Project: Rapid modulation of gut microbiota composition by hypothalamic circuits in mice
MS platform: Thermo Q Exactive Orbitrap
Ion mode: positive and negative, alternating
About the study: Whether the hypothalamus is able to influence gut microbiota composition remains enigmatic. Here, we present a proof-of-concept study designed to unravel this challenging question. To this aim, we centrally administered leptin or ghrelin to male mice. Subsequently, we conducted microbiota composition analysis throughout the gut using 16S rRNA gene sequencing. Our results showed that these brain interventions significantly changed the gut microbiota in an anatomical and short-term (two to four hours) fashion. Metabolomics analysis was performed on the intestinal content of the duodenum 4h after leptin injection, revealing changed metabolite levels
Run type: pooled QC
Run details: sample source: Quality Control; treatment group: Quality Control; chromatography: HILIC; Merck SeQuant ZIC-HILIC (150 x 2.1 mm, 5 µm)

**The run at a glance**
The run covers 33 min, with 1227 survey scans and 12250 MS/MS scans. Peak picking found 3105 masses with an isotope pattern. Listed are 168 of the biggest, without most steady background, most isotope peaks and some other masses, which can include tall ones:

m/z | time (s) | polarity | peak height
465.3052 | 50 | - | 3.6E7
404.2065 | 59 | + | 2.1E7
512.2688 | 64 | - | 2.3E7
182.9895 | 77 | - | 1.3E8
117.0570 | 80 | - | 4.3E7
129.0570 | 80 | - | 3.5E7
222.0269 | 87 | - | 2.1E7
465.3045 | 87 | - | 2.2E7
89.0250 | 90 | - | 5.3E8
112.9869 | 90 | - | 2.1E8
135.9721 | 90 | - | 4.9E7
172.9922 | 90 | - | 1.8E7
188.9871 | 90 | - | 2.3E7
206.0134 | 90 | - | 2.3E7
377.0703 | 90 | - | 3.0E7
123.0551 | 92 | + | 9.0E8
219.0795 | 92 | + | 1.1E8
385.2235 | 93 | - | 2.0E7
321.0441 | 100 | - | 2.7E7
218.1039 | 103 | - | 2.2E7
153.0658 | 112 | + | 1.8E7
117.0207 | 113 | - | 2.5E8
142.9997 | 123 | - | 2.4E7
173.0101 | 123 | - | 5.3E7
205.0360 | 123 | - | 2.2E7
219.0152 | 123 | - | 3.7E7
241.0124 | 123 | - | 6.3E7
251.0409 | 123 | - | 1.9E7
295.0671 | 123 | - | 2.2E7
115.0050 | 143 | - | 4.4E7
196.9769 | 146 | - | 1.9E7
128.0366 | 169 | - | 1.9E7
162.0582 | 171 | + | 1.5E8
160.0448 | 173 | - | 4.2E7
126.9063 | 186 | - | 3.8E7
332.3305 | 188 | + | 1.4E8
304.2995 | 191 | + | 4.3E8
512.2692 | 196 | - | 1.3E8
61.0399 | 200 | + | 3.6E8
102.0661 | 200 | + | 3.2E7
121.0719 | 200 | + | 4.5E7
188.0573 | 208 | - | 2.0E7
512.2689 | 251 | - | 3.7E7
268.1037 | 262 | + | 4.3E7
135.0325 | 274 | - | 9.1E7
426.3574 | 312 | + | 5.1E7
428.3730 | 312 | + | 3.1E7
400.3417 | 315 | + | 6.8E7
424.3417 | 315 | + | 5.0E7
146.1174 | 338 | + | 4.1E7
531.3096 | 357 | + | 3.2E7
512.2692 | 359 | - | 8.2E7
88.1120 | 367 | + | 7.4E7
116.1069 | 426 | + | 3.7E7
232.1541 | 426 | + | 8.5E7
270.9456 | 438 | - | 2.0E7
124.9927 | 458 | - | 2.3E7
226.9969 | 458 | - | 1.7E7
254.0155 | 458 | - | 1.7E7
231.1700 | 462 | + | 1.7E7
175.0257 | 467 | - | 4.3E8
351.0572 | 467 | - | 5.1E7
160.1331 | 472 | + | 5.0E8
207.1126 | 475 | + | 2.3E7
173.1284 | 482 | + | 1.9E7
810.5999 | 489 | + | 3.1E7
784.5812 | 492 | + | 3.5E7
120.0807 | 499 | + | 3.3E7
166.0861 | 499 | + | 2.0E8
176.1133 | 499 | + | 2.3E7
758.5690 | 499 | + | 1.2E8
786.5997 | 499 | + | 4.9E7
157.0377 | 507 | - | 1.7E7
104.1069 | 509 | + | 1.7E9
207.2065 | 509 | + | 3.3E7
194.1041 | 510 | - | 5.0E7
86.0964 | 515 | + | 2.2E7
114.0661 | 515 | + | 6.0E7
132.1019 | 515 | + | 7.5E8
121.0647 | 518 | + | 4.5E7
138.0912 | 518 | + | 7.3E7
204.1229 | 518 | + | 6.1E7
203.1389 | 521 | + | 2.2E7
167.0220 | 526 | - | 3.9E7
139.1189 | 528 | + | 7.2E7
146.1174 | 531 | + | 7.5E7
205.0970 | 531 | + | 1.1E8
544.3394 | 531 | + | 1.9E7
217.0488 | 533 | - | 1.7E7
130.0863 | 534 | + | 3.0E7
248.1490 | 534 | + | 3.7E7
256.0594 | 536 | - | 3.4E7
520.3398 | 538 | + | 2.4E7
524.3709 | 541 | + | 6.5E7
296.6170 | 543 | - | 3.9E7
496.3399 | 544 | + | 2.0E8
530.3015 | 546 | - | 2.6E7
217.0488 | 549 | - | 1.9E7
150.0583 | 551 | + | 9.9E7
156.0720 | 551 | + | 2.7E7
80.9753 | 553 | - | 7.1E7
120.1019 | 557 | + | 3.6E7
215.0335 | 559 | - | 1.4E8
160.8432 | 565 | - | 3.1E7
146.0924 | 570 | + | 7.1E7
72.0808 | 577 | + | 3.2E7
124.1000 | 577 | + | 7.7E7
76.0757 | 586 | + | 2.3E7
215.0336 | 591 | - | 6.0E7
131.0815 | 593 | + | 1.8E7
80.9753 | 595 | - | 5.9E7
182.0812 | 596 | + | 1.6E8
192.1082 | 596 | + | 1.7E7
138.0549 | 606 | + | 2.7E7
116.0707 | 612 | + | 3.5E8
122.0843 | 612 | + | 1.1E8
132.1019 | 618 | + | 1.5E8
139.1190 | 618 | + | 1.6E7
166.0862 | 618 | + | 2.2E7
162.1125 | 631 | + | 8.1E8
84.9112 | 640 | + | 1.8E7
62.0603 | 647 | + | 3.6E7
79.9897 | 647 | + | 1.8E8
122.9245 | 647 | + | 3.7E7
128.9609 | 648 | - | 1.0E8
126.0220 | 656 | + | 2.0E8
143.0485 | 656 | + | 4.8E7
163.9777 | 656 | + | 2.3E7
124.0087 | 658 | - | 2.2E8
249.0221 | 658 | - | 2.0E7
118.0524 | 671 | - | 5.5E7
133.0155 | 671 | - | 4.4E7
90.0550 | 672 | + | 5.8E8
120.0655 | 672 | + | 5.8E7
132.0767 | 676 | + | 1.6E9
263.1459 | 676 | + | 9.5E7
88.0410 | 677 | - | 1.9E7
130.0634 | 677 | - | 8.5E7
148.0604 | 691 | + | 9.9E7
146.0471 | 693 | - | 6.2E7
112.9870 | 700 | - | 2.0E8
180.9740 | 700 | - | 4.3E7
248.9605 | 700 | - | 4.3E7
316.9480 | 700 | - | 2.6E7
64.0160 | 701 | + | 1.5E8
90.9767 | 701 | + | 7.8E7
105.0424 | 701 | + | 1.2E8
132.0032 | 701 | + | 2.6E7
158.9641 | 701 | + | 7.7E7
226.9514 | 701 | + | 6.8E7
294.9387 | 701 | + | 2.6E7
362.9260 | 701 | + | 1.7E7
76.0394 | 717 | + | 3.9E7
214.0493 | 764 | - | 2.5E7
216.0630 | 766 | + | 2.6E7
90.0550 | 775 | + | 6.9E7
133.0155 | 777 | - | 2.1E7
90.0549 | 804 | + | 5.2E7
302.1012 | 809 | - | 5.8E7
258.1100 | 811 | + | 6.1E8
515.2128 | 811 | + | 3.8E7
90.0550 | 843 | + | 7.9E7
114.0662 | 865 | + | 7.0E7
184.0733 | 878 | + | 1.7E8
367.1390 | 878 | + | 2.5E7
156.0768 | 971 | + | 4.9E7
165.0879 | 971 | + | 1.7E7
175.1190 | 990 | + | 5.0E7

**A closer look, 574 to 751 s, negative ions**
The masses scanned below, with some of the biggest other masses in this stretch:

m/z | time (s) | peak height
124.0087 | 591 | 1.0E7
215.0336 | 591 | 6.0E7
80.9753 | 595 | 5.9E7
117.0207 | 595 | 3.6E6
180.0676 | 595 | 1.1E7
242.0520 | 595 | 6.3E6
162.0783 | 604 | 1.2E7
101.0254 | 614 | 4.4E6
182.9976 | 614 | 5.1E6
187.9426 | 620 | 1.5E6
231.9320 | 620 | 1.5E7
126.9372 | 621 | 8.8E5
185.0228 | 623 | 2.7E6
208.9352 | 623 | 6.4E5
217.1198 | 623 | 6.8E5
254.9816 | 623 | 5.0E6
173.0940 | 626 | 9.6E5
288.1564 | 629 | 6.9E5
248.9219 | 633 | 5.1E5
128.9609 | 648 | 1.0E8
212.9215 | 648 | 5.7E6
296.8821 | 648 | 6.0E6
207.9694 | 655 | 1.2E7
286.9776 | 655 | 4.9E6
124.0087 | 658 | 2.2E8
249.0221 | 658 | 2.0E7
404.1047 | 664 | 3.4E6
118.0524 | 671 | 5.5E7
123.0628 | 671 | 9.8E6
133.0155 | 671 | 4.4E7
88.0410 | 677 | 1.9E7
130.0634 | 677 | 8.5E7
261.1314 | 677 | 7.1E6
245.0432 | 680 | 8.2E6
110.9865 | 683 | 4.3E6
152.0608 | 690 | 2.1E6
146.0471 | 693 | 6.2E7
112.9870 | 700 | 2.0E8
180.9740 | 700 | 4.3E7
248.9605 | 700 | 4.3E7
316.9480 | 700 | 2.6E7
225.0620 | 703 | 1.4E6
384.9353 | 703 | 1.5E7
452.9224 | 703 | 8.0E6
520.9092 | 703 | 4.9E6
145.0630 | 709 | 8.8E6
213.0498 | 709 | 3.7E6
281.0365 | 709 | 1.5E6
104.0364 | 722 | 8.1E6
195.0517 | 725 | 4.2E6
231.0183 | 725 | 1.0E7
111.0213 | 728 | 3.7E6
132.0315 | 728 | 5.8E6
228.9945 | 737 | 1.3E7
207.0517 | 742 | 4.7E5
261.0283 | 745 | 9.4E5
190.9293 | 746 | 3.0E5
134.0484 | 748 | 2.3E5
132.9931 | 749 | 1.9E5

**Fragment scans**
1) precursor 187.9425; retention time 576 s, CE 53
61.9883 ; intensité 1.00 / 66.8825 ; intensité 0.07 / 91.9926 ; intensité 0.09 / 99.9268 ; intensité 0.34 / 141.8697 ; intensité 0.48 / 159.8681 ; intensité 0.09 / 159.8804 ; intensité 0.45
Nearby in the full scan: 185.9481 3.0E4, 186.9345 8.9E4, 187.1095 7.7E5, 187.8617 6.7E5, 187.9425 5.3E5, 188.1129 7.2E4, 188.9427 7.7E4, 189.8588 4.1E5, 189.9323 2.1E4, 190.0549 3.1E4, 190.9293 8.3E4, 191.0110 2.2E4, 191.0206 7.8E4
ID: Likely inorganic or metal-containing ion. Confidence 0.80. The spectrum may be mixed.

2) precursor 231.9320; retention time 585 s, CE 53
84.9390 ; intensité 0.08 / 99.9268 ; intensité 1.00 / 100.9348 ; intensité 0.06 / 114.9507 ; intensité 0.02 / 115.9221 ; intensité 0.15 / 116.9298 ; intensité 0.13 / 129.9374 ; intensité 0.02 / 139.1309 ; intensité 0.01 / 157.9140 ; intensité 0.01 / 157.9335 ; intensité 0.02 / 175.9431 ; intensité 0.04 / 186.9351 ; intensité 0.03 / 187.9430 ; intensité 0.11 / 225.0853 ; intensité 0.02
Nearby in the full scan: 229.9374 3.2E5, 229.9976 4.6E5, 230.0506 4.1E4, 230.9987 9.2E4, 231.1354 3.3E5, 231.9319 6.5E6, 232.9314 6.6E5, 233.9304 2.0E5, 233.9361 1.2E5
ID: Likely inorganic or metal-containing ion. Confidence 0.80.

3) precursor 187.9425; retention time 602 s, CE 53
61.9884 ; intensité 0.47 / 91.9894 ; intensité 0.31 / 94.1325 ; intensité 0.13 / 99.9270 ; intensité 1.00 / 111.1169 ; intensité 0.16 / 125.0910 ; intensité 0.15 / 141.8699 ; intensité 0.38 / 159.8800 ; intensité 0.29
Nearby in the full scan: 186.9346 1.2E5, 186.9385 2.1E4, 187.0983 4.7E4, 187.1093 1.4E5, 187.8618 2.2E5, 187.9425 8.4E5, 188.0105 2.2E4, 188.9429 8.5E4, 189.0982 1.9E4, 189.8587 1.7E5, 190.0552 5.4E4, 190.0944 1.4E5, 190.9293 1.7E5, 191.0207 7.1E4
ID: Likely inorganic or metal-containing ion. Confidence 0.80.

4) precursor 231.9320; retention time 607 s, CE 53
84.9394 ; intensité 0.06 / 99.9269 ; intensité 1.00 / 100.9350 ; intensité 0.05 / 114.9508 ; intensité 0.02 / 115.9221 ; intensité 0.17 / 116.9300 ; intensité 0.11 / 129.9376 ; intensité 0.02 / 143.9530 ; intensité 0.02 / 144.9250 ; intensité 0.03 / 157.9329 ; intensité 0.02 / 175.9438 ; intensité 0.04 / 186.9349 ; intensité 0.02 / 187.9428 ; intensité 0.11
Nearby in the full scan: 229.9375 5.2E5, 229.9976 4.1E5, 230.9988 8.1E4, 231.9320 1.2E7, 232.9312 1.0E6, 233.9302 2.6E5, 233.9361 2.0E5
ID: Likely inorganic or metal-containing ion. Confidence 0.80.

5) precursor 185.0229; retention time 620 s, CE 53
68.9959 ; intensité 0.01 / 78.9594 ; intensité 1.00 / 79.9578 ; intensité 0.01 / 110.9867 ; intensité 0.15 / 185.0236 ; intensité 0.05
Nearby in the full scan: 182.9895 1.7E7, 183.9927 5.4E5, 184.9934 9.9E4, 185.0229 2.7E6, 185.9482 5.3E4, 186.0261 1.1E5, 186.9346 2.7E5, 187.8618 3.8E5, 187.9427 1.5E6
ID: Likely inorganic or metal-containing ion. Confidence 0.80.

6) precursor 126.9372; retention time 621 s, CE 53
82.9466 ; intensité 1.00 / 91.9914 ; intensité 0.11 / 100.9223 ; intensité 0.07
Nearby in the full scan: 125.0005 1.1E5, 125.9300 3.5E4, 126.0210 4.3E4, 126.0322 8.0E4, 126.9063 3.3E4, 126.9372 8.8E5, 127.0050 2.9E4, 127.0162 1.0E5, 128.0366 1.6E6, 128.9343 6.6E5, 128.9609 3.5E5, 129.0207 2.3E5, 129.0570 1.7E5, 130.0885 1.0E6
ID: Likely inorganic or metal-containing ion. A better scan would help confirm this. Confidence 0.78.

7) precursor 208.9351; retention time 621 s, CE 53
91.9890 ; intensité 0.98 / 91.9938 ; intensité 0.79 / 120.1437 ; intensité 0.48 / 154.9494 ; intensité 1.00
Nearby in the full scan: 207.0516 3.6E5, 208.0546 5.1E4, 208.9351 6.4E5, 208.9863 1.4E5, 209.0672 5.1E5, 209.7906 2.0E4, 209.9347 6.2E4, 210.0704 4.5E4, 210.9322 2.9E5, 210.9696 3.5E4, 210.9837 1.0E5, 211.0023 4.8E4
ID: Likely inorganic or metal-containing ion. A better scan would help confirm this. Confidence 0.78. The spectrum may be mixed.

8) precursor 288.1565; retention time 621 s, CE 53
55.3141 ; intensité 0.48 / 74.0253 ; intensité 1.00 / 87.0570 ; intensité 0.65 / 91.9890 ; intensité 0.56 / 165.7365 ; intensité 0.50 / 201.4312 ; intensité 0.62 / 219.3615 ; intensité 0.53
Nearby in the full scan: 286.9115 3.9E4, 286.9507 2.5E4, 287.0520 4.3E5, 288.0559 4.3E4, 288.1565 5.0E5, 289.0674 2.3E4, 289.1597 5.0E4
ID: Ion C12H22N3O5-, likely [M-H]- of C12H23N3O5; structure open.

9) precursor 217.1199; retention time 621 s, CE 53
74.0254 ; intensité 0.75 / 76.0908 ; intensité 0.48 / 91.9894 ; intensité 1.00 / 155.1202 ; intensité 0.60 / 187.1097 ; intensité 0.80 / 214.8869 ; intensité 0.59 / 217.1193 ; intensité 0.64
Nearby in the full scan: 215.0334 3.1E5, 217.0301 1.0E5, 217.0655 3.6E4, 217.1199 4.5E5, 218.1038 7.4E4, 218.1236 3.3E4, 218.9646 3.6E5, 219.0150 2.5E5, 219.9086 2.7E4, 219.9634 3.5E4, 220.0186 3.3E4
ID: Composition C9H17N2O4-; not identified further. A better scan would help confirm this.

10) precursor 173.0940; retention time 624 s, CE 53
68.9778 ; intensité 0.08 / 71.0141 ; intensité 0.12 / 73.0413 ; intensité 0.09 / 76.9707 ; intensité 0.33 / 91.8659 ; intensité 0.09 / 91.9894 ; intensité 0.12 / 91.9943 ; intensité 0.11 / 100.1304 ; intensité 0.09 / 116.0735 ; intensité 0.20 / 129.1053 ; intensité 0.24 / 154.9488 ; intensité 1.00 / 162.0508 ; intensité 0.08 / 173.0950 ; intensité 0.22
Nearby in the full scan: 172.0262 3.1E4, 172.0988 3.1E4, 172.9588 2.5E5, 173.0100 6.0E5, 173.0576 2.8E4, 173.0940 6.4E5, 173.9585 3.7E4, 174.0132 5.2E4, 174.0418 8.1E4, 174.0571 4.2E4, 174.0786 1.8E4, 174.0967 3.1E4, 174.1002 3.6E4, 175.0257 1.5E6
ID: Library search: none. No confident formula. By mass alone: 71.0141 C3H3O2-. The spectrum may be mixed.

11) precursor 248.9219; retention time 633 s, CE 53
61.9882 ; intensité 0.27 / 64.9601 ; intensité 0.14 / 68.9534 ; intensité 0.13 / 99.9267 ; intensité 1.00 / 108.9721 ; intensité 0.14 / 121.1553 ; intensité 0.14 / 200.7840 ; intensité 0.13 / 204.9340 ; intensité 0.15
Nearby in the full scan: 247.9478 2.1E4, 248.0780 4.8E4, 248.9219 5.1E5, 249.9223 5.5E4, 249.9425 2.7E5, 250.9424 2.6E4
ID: Likely inorganic or metal-containing ion. Confidence 0.65.

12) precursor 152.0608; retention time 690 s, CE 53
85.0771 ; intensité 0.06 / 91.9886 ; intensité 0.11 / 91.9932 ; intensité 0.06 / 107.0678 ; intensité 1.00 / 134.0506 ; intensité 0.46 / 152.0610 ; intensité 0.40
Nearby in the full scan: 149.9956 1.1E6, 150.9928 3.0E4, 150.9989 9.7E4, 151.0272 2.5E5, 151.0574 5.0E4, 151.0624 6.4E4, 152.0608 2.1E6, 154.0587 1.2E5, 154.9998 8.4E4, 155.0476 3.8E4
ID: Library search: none. No confident formula. Losses from the precursor: H2O to 134.0506. By mass alone: 85.0771 C4H9N2-.

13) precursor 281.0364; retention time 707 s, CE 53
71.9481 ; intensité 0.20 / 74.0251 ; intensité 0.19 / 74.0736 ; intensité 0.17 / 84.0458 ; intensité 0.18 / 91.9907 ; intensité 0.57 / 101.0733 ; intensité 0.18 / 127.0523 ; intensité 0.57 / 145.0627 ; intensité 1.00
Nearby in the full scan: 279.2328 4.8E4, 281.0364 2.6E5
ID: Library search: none. No confident formula. By mass alone: 84.0458 C4H6NO-, 74.0251 C2H4NO2-.

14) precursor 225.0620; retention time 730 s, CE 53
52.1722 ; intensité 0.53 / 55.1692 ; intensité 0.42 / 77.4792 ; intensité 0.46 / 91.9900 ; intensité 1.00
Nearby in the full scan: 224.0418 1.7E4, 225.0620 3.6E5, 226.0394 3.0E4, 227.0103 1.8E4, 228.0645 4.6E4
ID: Ion formula probably C7H13O8-. This ion alone may not settle the call. Much of the strong signal is not assigned to this ion.

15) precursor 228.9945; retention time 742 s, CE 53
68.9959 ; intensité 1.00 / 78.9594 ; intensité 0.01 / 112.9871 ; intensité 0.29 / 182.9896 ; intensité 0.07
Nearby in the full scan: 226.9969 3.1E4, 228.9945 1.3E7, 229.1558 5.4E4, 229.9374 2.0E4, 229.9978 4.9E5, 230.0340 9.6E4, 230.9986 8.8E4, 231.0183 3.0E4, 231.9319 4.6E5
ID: Ion formula probably C4H3F6O4-. Confidence 0.84.
Assigned peaks: 68.9959 CF3-; 182.9896 C3HF6O2-

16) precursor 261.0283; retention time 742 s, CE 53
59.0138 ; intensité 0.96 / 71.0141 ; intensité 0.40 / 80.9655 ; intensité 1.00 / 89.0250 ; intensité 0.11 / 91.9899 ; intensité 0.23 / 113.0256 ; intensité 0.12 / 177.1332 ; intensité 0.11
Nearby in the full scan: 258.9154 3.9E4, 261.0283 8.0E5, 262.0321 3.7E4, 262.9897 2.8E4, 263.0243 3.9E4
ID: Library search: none. Ranked ion formulas (unconfirmed): C6H13O9S- 0.86. If right, neutral C6H14O9S, [M-H]-. Under C6H13O9S-: assigned product ions: 89.0250 C3H5O3-, 80.9655 HO3S-, 71.0141 C3H3O2-, 59.0138 C2H3O2-. Losses from the precursor: C6H12O6 to 80.9655.

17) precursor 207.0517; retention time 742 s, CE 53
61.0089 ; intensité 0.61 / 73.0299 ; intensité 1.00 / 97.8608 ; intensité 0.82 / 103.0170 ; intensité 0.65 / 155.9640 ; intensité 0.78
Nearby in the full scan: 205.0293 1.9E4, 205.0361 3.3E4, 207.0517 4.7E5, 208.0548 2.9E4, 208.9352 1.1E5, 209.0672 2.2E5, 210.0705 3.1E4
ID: Ion formula probably C7H11O7-. A better scan would help confirm this. Much of the strong signal is not assigned to this ion.

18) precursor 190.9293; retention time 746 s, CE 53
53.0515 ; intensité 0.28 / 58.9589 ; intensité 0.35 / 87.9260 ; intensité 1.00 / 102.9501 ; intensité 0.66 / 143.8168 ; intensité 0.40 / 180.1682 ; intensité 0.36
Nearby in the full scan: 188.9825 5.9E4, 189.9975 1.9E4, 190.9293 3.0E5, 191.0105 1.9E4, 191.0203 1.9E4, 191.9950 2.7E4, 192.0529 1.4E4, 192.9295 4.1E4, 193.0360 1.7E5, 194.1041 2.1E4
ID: Likely inorganic or metal-containing ion. Confidence 0.80.

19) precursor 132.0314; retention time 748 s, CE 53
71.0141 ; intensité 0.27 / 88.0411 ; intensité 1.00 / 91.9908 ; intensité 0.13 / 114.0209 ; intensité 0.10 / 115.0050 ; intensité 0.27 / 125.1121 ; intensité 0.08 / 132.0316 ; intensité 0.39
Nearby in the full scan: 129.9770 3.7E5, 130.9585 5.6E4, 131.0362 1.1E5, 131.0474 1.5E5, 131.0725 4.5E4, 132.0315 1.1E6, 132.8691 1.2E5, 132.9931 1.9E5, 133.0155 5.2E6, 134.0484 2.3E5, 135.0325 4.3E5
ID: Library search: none. No confident formula. Losses from the precursor: NH3 to 115.0050, CO2 to 88.0411. By mass alone: 71.0141 C3H3O2-.

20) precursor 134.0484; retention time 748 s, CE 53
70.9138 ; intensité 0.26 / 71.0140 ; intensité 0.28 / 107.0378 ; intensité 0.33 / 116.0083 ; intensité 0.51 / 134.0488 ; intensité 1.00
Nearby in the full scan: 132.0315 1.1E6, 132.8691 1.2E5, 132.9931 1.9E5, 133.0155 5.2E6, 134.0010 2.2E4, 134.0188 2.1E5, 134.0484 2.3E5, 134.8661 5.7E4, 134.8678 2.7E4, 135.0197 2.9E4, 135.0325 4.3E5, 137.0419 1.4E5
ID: Ion formula probably C3H9N3OP-. May be an in-source fragment. The spectrum may be mixed.

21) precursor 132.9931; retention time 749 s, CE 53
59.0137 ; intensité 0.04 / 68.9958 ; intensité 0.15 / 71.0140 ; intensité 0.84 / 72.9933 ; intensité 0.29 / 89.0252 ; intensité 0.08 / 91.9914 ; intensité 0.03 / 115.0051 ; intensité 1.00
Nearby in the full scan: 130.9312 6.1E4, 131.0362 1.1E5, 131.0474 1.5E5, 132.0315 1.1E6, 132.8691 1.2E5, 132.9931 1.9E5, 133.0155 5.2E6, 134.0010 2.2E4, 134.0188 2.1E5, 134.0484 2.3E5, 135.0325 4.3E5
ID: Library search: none. No confident formula. By mass alone: 71.0140 C3H3O2-. The spectrum may be mixed.

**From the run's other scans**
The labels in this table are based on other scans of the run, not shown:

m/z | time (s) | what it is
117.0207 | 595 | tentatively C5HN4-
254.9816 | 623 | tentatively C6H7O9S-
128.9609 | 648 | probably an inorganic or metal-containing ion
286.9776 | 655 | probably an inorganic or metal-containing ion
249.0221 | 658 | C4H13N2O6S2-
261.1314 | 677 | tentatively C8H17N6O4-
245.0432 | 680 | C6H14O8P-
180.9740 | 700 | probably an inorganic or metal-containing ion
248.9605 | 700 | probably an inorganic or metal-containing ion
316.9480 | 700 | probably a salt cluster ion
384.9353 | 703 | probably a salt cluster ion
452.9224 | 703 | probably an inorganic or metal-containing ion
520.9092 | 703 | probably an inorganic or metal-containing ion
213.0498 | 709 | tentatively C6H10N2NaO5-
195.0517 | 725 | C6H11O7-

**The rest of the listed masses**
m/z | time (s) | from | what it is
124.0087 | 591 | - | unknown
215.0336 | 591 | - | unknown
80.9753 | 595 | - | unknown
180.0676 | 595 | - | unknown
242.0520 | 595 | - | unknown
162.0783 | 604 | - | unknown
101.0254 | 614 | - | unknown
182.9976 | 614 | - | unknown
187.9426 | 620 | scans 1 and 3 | probably an inorganic or metal-containing ion
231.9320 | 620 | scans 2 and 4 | probably an inorganic or metal-containing ion
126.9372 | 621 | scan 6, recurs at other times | probably an inorganic or metal-containing ion (perhaps background, or a peak's tail)
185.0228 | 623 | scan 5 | probably an inorganic or metal-containing ion
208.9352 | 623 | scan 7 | probably an inorganic or metal-containing ion
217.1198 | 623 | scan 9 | probably C9H17N2O4-
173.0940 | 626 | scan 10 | unknown
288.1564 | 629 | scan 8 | probably C12H23N3O5 [M-H]-
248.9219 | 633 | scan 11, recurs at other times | probably an inorganic or metal-containing ion (perhaps background, or a peak's tail)
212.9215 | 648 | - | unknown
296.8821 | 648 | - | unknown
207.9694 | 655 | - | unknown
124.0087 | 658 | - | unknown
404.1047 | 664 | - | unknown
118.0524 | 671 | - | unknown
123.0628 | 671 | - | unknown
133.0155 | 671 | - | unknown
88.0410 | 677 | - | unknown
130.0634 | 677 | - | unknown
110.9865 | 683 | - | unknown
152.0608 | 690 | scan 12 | unknown
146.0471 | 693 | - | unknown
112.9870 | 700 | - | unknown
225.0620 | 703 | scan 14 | tentatively C7H13O8- (the spectrum may be mixed)
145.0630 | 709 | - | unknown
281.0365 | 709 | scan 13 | unknown
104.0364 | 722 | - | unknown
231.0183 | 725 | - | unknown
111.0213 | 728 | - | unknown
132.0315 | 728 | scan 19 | unknown
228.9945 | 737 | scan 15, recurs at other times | tentatively C4H3F6O4- (perhaps background, or a peak's tail)
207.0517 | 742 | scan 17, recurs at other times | tentatively C7H11O7- (the spectrum may be mixed) (perhaps background, or a peak's tail)
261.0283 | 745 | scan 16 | unknown
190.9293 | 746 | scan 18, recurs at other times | probably an inorganic or metal-containing ion (perhaps background, or a peak's tail)
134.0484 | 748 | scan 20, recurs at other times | tentatively C3H9N3OP- (the spectrum may be mixed) (perhaps background, or a peak's tail)
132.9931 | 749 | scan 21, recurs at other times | unknown (perhaps background, or a peak's tail)